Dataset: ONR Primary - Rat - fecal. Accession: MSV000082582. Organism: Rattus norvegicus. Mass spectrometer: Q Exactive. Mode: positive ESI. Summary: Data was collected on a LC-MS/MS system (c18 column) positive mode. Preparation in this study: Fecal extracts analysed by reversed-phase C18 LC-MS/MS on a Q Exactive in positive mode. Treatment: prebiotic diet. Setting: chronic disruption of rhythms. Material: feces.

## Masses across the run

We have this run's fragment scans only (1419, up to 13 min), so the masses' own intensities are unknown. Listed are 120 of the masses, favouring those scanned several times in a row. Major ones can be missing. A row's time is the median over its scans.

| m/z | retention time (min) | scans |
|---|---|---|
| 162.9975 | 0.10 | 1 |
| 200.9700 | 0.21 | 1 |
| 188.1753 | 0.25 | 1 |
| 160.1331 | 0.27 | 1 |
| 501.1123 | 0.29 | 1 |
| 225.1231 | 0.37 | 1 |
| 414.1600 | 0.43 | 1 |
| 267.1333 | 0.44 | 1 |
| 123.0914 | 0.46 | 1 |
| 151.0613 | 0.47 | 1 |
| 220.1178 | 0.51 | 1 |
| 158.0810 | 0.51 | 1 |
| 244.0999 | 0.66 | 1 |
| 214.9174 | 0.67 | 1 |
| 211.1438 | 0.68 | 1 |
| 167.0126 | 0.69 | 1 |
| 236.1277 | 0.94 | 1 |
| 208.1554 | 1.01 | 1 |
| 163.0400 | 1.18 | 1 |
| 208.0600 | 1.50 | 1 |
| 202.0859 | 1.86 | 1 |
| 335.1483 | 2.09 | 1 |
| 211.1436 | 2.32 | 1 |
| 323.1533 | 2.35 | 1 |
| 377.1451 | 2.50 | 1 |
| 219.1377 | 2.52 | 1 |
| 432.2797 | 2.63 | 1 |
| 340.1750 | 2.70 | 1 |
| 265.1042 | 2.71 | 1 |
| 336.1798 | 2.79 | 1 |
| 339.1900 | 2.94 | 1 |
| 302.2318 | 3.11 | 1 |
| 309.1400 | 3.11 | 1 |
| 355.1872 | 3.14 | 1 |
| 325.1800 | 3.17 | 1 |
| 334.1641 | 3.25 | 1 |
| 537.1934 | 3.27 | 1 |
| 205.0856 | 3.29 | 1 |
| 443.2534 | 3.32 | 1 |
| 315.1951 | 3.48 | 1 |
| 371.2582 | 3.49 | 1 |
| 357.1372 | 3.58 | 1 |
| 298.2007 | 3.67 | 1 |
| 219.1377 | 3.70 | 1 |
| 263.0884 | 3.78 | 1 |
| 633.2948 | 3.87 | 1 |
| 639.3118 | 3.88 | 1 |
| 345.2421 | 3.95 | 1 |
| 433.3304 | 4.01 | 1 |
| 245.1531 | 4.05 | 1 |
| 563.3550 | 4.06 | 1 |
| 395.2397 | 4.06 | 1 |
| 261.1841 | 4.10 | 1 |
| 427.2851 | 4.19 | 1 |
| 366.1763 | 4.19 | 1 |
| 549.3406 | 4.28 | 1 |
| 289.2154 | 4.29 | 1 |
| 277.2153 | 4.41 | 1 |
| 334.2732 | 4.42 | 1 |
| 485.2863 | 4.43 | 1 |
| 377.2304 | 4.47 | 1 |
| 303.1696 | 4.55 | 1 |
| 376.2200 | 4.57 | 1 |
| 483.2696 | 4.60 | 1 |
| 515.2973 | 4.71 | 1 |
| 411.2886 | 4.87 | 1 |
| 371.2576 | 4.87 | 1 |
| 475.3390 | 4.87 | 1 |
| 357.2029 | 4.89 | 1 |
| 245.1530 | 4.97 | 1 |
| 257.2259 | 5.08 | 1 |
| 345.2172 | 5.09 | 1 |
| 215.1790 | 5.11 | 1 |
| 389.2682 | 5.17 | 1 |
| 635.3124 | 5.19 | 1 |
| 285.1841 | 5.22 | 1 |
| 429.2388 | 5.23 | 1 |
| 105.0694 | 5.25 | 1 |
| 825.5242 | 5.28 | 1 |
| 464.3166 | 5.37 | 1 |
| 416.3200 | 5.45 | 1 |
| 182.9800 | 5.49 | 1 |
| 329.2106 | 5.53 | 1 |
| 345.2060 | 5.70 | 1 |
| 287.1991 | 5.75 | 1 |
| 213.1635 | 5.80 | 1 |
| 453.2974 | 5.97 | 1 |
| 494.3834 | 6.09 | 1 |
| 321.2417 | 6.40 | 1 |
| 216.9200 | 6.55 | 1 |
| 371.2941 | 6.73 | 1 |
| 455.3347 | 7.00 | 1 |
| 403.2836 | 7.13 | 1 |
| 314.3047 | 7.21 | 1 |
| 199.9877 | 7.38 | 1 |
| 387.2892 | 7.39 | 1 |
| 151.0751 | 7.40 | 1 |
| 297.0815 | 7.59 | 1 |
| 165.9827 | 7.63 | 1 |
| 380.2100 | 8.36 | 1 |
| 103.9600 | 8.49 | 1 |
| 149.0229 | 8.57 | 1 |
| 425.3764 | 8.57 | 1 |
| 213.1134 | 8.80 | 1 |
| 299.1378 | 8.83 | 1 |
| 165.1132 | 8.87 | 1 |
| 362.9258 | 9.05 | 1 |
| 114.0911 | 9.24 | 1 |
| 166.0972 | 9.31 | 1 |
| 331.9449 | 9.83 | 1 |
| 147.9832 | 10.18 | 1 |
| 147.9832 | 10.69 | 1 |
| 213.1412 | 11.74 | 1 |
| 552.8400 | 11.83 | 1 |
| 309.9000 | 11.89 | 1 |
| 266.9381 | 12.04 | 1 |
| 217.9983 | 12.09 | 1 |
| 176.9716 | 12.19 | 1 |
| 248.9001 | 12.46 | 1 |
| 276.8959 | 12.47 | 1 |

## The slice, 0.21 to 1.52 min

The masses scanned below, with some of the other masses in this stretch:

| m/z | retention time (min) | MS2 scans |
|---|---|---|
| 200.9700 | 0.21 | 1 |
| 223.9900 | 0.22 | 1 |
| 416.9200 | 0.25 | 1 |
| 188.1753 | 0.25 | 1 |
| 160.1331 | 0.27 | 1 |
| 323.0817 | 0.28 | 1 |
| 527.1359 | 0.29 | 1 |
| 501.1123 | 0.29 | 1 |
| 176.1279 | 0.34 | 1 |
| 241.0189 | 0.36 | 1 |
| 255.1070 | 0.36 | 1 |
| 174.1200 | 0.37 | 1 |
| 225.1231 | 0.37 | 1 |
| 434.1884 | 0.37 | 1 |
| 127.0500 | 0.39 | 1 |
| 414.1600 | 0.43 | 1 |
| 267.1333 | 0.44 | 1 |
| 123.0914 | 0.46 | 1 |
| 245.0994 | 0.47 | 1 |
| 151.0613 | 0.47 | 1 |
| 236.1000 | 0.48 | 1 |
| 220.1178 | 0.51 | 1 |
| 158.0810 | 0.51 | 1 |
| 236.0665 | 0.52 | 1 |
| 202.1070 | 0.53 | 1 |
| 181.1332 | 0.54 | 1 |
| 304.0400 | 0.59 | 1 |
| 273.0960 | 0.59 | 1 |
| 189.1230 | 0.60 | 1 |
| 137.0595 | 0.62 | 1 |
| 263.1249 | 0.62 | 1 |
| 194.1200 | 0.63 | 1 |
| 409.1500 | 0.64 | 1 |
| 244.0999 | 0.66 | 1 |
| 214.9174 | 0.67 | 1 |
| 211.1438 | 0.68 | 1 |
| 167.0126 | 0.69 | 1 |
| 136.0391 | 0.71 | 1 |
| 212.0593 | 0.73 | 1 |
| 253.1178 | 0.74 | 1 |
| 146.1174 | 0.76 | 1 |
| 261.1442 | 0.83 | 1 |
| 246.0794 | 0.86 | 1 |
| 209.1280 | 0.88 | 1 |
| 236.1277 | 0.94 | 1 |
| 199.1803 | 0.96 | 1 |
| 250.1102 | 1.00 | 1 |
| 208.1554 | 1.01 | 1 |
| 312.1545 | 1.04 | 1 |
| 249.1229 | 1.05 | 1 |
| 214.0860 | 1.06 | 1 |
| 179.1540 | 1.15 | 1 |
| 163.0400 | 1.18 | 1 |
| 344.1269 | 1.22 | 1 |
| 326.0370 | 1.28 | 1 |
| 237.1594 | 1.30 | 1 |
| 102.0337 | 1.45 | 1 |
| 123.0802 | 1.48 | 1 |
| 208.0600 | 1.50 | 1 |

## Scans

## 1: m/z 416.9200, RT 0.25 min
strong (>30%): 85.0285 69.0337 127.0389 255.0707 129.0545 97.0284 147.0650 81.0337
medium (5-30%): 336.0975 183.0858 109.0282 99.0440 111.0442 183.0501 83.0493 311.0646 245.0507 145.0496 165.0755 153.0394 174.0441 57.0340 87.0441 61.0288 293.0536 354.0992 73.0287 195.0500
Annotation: Fragments with one fitting formula: 145.0496 C6H9O4+, 129.0545 C6H9O3+, 127.0389 C6H7O3+, 111.0442 C6H7O2+, 109.0282 C6H5O2+, 99.0440 C5H7O2+, 97.0284 C5H5O2+, 87.0441 C4H7O2+, 85.0285 C4H5O2+, 83.0493 C5H7O+, 81.0337 C5H5O+, 73.0287 C3H5O2+, 69.0337 C4H5O+, 61.0288 C2H5O2+, 57.0340 C3H5O+. Formula: undetermined. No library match.

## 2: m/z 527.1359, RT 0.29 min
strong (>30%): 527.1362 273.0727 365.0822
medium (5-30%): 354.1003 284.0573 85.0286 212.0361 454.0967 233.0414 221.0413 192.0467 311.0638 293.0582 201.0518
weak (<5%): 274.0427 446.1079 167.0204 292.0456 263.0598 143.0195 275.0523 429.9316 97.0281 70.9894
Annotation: Fragments with one fitting formula: 97.0281 C5H5O2+, 85.0286 C4H5O2+. Formula: undetermined. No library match.

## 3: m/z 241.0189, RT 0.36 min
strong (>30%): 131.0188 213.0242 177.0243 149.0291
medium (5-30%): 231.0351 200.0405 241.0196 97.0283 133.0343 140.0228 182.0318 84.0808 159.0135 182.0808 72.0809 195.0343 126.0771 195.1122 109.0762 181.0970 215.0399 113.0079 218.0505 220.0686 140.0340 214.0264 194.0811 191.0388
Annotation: Neutral losses: CO to 213.0242. Formula: undetermined. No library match.

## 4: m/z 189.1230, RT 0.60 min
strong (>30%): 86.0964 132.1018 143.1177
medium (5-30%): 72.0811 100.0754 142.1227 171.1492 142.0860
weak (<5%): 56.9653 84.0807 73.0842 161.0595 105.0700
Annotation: C8H17N2O3+; most likely C8H16N2O3 as [M+H]+. No structure assigned. Estimated probability 0.93.
Chance of each structure for C8H16N2O3 [M+H]+: 0.15 Gly-Ile, CCC(C)C(NC(=O)CN)C(=O)O; 0.12 Gly-Leu, CC(C)CC(NC(=O)CN)C(=O)O; 0.73 something else
Annotated peaks: 143.1177: C7H15N2O+; 142.0860: C7H12NO2+; 132.1018: C6H14NO2+; 100.0754: C5H10NO+; 86.0964: C5H12N+; 72.0811: C4H10N+

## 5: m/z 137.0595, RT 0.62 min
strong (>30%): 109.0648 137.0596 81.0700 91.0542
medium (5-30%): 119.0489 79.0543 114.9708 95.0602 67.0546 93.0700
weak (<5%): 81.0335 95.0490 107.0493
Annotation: Ion formula C8H9O2+; adduct and structure open. Estimated probability 1.00.
Annotated peaks: 137.0596: precursor; 119.0489: C8H7O+; 109.0648: C7H9O+; 95.0490: C6H7O+; 93.0700: C7H9+; 91.0542: C7H7+; 81.0700: C6H9+; 81.0335: C5H5O+; 79.0543: C6H7+; 67.0546: C5H7+

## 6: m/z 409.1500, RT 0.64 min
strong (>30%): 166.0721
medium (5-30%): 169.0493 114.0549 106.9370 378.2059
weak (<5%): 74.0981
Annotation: Fragments with one fitting formula: 166.0721 C6H8N5O+, 114.0549 C5H8NO2+. Formula: undetermined. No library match.

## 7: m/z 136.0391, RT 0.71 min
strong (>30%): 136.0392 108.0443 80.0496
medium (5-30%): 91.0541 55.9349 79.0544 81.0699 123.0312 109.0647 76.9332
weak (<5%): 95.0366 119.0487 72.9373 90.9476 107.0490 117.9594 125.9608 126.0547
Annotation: [M+H-H2O]+ of C7H7NO3: 5-Aminosalicylic acid, Nc1ccc(O)c(C(=O)O)c1. Estimated probability 0.90.
Chance of each structure for C7H7NO3 [M+H-H2O]+: 0.90 5-Aminosalicylic acid, Nc1ccc(O)c(C(=O)O)c1; 0.10 something else
Annotated peaks: 136.0392: precursor; 123.0312: C6H5NO2+•; 108.0443: C6H6NO+; 80.0496: C5H6N+

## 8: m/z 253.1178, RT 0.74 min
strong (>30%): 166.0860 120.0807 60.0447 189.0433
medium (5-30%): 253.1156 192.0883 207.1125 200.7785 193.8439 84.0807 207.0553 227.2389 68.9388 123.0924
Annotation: [M+H]+ of C12H16N2O4: Ser-phe, NC(CO)C(=O)NC(Cc1ccccc1)C(=O)O, or an isomer much like it. Estimated probability 0.90.
Annotated peaks: 253.1156: precursor; 207.1125: C11H15N2O2+; 166.0860: C9H12NO2+; 123.0924: C7H11N2+; 120.0807: C8H10N+; 84.0807: C5H10N+; 60.0447: C2H6NO+

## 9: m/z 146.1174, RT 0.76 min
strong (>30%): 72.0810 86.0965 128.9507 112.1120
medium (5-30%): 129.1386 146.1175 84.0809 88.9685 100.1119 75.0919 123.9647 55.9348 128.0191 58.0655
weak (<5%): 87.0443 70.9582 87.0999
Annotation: Ion formula C7H16NO2+; adduct and structure open. Estimated probability 1.00.
Annotated peaks: 146.1175: precursor; 100.1119: C6H14N+; 87.0443: C4H7O2+; 86.0965: C5H12N+; 84.0809: C5H10N+; 72.0810: C4H10N+; 58.0655: C3H8N+

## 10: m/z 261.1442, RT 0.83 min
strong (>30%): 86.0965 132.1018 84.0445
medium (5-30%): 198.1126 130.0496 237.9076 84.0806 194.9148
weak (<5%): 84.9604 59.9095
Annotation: [M+H]+ of gamma-Glutamylleucine (C11H20N2O5); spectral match. CC(C)CC(NC(=O)CCC(N)C(=O)O)C(=O)O Isomers are not excluded.
Annotated peaks: 198.1126: C10H16NO3+; 132.1018: C6H14NO2+; 130.0496: C5H8NO3+; 86.0965: C5H12N+; 84.0445: C4H6NO+

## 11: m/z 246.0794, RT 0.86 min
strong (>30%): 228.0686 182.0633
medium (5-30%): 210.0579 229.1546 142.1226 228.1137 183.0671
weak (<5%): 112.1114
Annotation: C10H16NO4S+; most likely C10H15NO4S as [M+H]+. No structure assigned. Estimated probability 0.85.
Chance of each structure for C10H15NO4S [M+H]+: 0.17 O=C(O)CCCCC1SCC2NC(=O)OC21; 0.05 O=C(O)CCCCC(=O)NC1CCSC1=O (in silico); 0.78 something else
Annotated peaks: 228.0686: C10H14NO3S+; 210.0579: C10H12NO2S+; 182.0633: C9H12NOS+; 142.1226: C8H16NO+; 112.1114: C7H14N+

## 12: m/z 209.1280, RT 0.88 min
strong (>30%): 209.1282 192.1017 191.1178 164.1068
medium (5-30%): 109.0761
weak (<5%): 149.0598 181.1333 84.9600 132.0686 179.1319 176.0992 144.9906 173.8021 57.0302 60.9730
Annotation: Ion formula C11H17N2O2+; adduct and structure open. Estimated probability 1.00.
Annotated peaks: 209.1282: precursor; 192.1017: C11H14NO2+; 191.1178: C11H15N2O+; 181.1333: C10H17N2O+; 164.1068: C10H14NO+; 149.0598: C9H9O2+; 109.0761: C6H9N2+

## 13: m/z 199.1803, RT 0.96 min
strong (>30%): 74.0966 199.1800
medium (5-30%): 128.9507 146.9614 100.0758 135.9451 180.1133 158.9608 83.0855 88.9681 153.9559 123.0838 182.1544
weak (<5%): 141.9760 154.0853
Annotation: C11H23N2O+; most likely C11H22N2O as [M+H]+. No structure assigned. Estimated probability 0.96. Likely class: Organic carbonic acids and derivatives.
Chance of each structure for C11H22N2O [M+H]+: 0.18 3-cyclohexyl-1,1-diethylurea, CCN(CC)C(=O)NC1CCCCC1; 0.82 something else
Annotated peaks: 199.1800: precursor; 182.1544: C11H20NO+; 100.0758: C5H10NO+; 83.0855: C6H11+; 74.0966: C4H12N+

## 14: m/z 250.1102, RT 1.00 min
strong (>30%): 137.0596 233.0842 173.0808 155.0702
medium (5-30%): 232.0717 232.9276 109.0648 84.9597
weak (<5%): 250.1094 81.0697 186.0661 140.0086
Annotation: C10H20NO4S+; most likely C10H16O4S as [M+NH4]+. No structure assigned. Estimated probability 0.84.
Annotated peaks: 250.1094: precursor; 233.0842: C10H17O4S+; 173.0808: C8H13O4+; 155.0702: C8H11O3+; 137.0596: C8H9O2+; 109.0648: C7H9O+; 81.0697: C6H9+

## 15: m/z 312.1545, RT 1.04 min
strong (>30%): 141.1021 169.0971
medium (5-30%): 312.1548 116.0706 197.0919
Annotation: Ion formula probably C14H22N3O5+. Estimated probability 0.62.
Annotated peaks: 312.1548: precursor; 197.0919: C9H13N2O3+; 169.0971: C8H13N2O2+; 141.1021: C7H13N2O+; 116.0706: C5H10NO2+

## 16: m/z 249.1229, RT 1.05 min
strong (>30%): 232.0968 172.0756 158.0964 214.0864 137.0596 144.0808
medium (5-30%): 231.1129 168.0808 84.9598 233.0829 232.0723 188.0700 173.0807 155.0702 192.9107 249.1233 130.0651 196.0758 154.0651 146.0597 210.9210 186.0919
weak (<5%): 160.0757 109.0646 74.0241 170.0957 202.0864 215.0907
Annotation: C13H17N2O3+; most likely C13H16N2O3 as [M+H]+. No structure assigned. Estimated probability 0.77.
Chance of each structure for C13H16N2O3 [M+H]+: 0.19 2-amino-3-[2-(2-hydroxyethyl)-1H-indol-3-yl]propanoic acid, NC(Cc1c(CCO)[nH]c2ccccc12)C(=O)O; 0.03 NC(CC12OCCC1Nc1ccccc12)C(=O)O; 0.03 NC(CC12CCOC1Nc1ccccc12)C(=O)O; 0.75 something else
Annotated peaks: 249.1233: precursor; 232.0968: C13H14NO3+; 231.1129: C13H15N2O2+; 214.0864: C13H12NO2+; 196.0758: C13H10NO+; 188.0700: C11H10NO2+; 186.0919: C12H12NO+; 172.0756: C11H10NO+; 168.0808: C12H10N+; 160.0757: C10H10NO+; 158.0964: C11H12N+; 155.0702: C8H11O3+; 154.0651: C11H8N+; 146.0597: C9H8NO+; 144.0808: C10H10N+; 137.0596: C8H9O2+; 130.0651: C9H8N+; 109.0646: C7H9O+

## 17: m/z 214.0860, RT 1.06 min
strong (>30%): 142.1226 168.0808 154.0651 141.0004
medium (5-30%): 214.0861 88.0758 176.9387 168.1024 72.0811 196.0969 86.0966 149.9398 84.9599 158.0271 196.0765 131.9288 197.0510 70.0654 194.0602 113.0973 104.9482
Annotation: Ion formula C13H12NO2+; adduct and structure open.

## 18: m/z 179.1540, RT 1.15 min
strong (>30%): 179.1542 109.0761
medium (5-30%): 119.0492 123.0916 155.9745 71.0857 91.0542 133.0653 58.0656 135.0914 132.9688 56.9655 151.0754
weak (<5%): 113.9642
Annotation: Ion formula C11H19N2+; adduct and structure open. Estimated probability 0.99.
Annotated peaks: 179.1542: precursor; 135.0914: C8H11N2+; 123.0916: C7H11N2+; 109.0761: C6H9N2+; 91.0542: C7H7+; 71.0857: C5H11+; 58.0656: C3H8N+

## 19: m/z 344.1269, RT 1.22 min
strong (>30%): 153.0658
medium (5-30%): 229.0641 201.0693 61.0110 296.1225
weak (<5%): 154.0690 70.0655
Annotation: Ranked ion formulas (unconfirmed): C14H22N3O5S+ 0.67. If right, neutral C14H21N3O5S, [M+H]+. Assuming C14H22N3O5S+: assigned product ions: 229.0641 C9H13N2O3S+, 201.0693 C8H13N2O2S+, 153.0658 C7H9N2O2+, 70.0655 C4H8N+, 61.0110 C2H5S+. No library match.

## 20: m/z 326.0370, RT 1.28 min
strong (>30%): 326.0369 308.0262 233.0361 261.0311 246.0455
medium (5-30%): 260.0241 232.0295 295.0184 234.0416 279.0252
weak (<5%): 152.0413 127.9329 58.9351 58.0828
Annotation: [M+H]+ of C11H11N5O3S2, probably Urothion, CSc1c(C(O)CO)sc2nc3nc(N)[nH]c(=O)c3nc12. Estimated probability 0.76.
Chance of each structure for C11H11N5O3S2 [M+H]+: 0.76 Urothion, CSc1c(C(O)CO)sc2nc3nc(N)[nH]c(=O)c3nc12; 0.24 something else
Annotated peaks: 326.0369: precursor; 308.0262: C11H10N5O2S2+; 295.0184: C10H9N5O2S2+•; 261.0311: C10H7N5O2S+•; 260.0241: C10H6N5O2S+; 233.0361: C9H7N5OS+•; 232.0295: C9H6N5OS+

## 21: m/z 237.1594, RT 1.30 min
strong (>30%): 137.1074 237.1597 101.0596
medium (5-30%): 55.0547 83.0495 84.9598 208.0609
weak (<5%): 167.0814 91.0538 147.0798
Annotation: Ion formula C13H21N2O2+; adduct and structure open. Estimated probability 0.98.
Annotated peaks: 237.1597: precursor; 167.0814: C8H11N2O2+; 137.1074: C8H13N2+; 101.0596: C5H9O2+; 83.0495: C5H7O+; 55.0547: C4H7+

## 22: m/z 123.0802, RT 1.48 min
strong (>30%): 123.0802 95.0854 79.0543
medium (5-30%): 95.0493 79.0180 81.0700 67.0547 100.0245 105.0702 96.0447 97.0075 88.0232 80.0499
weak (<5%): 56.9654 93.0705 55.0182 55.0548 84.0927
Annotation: C8H11O+; most likely C8H10O as [M+H]+. No structure assigned. Estimated probability 0.85.
Annotated peaks: 123.0802: precursor; 105.0702: C8H9+; 95.0854: C7H11+; 95.0493: C6H7O+; 93.0705: C7H9+; 81.0700: C6H9+; 79.0543: C6H7+; 79.0180: C5H3O+; 67.0547: C5H7+; 55.0548: C4H7+; 55.0182: C3H3O+

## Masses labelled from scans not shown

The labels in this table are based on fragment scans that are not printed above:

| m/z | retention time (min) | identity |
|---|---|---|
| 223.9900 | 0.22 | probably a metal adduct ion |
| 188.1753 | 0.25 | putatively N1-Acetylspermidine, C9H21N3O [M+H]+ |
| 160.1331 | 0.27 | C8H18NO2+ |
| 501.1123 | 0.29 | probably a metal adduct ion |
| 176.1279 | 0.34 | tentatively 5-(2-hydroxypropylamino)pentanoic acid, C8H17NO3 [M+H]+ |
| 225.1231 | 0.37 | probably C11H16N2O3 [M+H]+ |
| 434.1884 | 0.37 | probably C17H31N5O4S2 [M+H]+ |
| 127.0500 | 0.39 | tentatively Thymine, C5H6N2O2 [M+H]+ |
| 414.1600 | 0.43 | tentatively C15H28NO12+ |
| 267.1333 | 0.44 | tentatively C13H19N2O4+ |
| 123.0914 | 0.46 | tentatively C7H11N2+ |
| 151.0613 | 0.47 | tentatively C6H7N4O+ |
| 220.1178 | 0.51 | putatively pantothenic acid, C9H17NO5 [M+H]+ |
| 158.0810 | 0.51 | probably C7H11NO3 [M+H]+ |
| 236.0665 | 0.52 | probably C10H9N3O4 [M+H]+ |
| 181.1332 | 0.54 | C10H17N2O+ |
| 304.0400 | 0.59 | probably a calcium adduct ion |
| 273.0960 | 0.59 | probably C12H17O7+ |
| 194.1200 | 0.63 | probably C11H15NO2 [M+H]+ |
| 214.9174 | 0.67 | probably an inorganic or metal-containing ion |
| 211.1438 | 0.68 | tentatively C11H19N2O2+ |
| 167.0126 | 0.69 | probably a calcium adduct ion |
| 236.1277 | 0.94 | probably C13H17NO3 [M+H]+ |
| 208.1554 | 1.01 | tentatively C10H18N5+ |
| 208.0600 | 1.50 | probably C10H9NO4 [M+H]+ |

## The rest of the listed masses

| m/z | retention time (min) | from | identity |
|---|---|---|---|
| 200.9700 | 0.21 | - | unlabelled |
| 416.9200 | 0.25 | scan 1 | unlabelled |
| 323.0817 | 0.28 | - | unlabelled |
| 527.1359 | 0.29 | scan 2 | unlabelled |
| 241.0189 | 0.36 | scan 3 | unlabelled |
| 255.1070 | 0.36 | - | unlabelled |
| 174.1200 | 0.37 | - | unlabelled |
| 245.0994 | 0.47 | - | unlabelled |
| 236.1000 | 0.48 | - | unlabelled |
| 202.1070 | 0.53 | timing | probably [M+H-H2O]+ of the molecule that gives 220.1178 (putatively pantothenic acid) |
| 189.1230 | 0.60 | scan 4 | probably C8H16N2O3 [M+H]+ |
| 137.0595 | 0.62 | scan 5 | C8H9O2+ |
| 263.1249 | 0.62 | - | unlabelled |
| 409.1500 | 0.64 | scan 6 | unlabelled |
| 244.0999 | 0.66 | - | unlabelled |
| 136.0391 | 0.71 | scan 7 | 5-Aminosalicylic acid, C7H7NO3 [M+H-H2O]+ |
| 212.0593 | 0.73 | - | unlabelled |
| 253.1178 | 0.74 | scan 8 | Ser-phe or an isomer, C12H16N2O4 [M+H]+ |
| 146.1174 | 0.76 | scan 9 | C7H16NO2+ |
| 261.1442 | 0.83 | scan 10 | putatively gamma-Glutamylleucine or an isomer, C11H20N2O5 [M+H]+ |
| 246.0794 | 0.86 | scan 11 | probably C10H15NO4S [M+H]+ |
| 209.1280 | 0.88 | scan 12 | C11H17N2O2+ |
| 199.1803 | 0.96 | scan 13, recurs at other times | probably C11H22N2O [M+H]+ (perhaps background, or a peak's tail) |
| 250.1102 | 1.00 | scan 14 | probably C10H16O4S [M+NH4]+ |
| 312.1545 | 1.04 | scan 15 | tentatively C14H22N3O5+ |
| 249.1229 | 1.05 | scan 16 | probably C13H16N2O3 [M+H]+ |
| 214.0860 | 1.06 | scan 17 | probably C13H12NO2+ |
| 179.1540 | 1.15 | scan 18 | C11H19N2+ |
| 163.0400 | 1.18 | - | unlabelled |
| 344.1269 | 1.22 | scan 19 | unlabelled |
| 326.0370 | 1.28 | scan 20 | likely Urothion, C11H11N5O3S2 [M+H]+ |
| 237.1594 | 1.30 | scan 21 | C13H21N2O2+ |
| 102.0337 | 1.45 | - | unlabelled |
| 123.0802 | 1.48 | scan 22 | probably C8H10O [M+H]+ |

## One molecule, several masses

- At 0.51 min, 2 masses probably come from one molecule, putatively pantothenic acid (C9H17NO5): 220.1178 [M+H]+ and 202.1070 [M+H-H2O]+.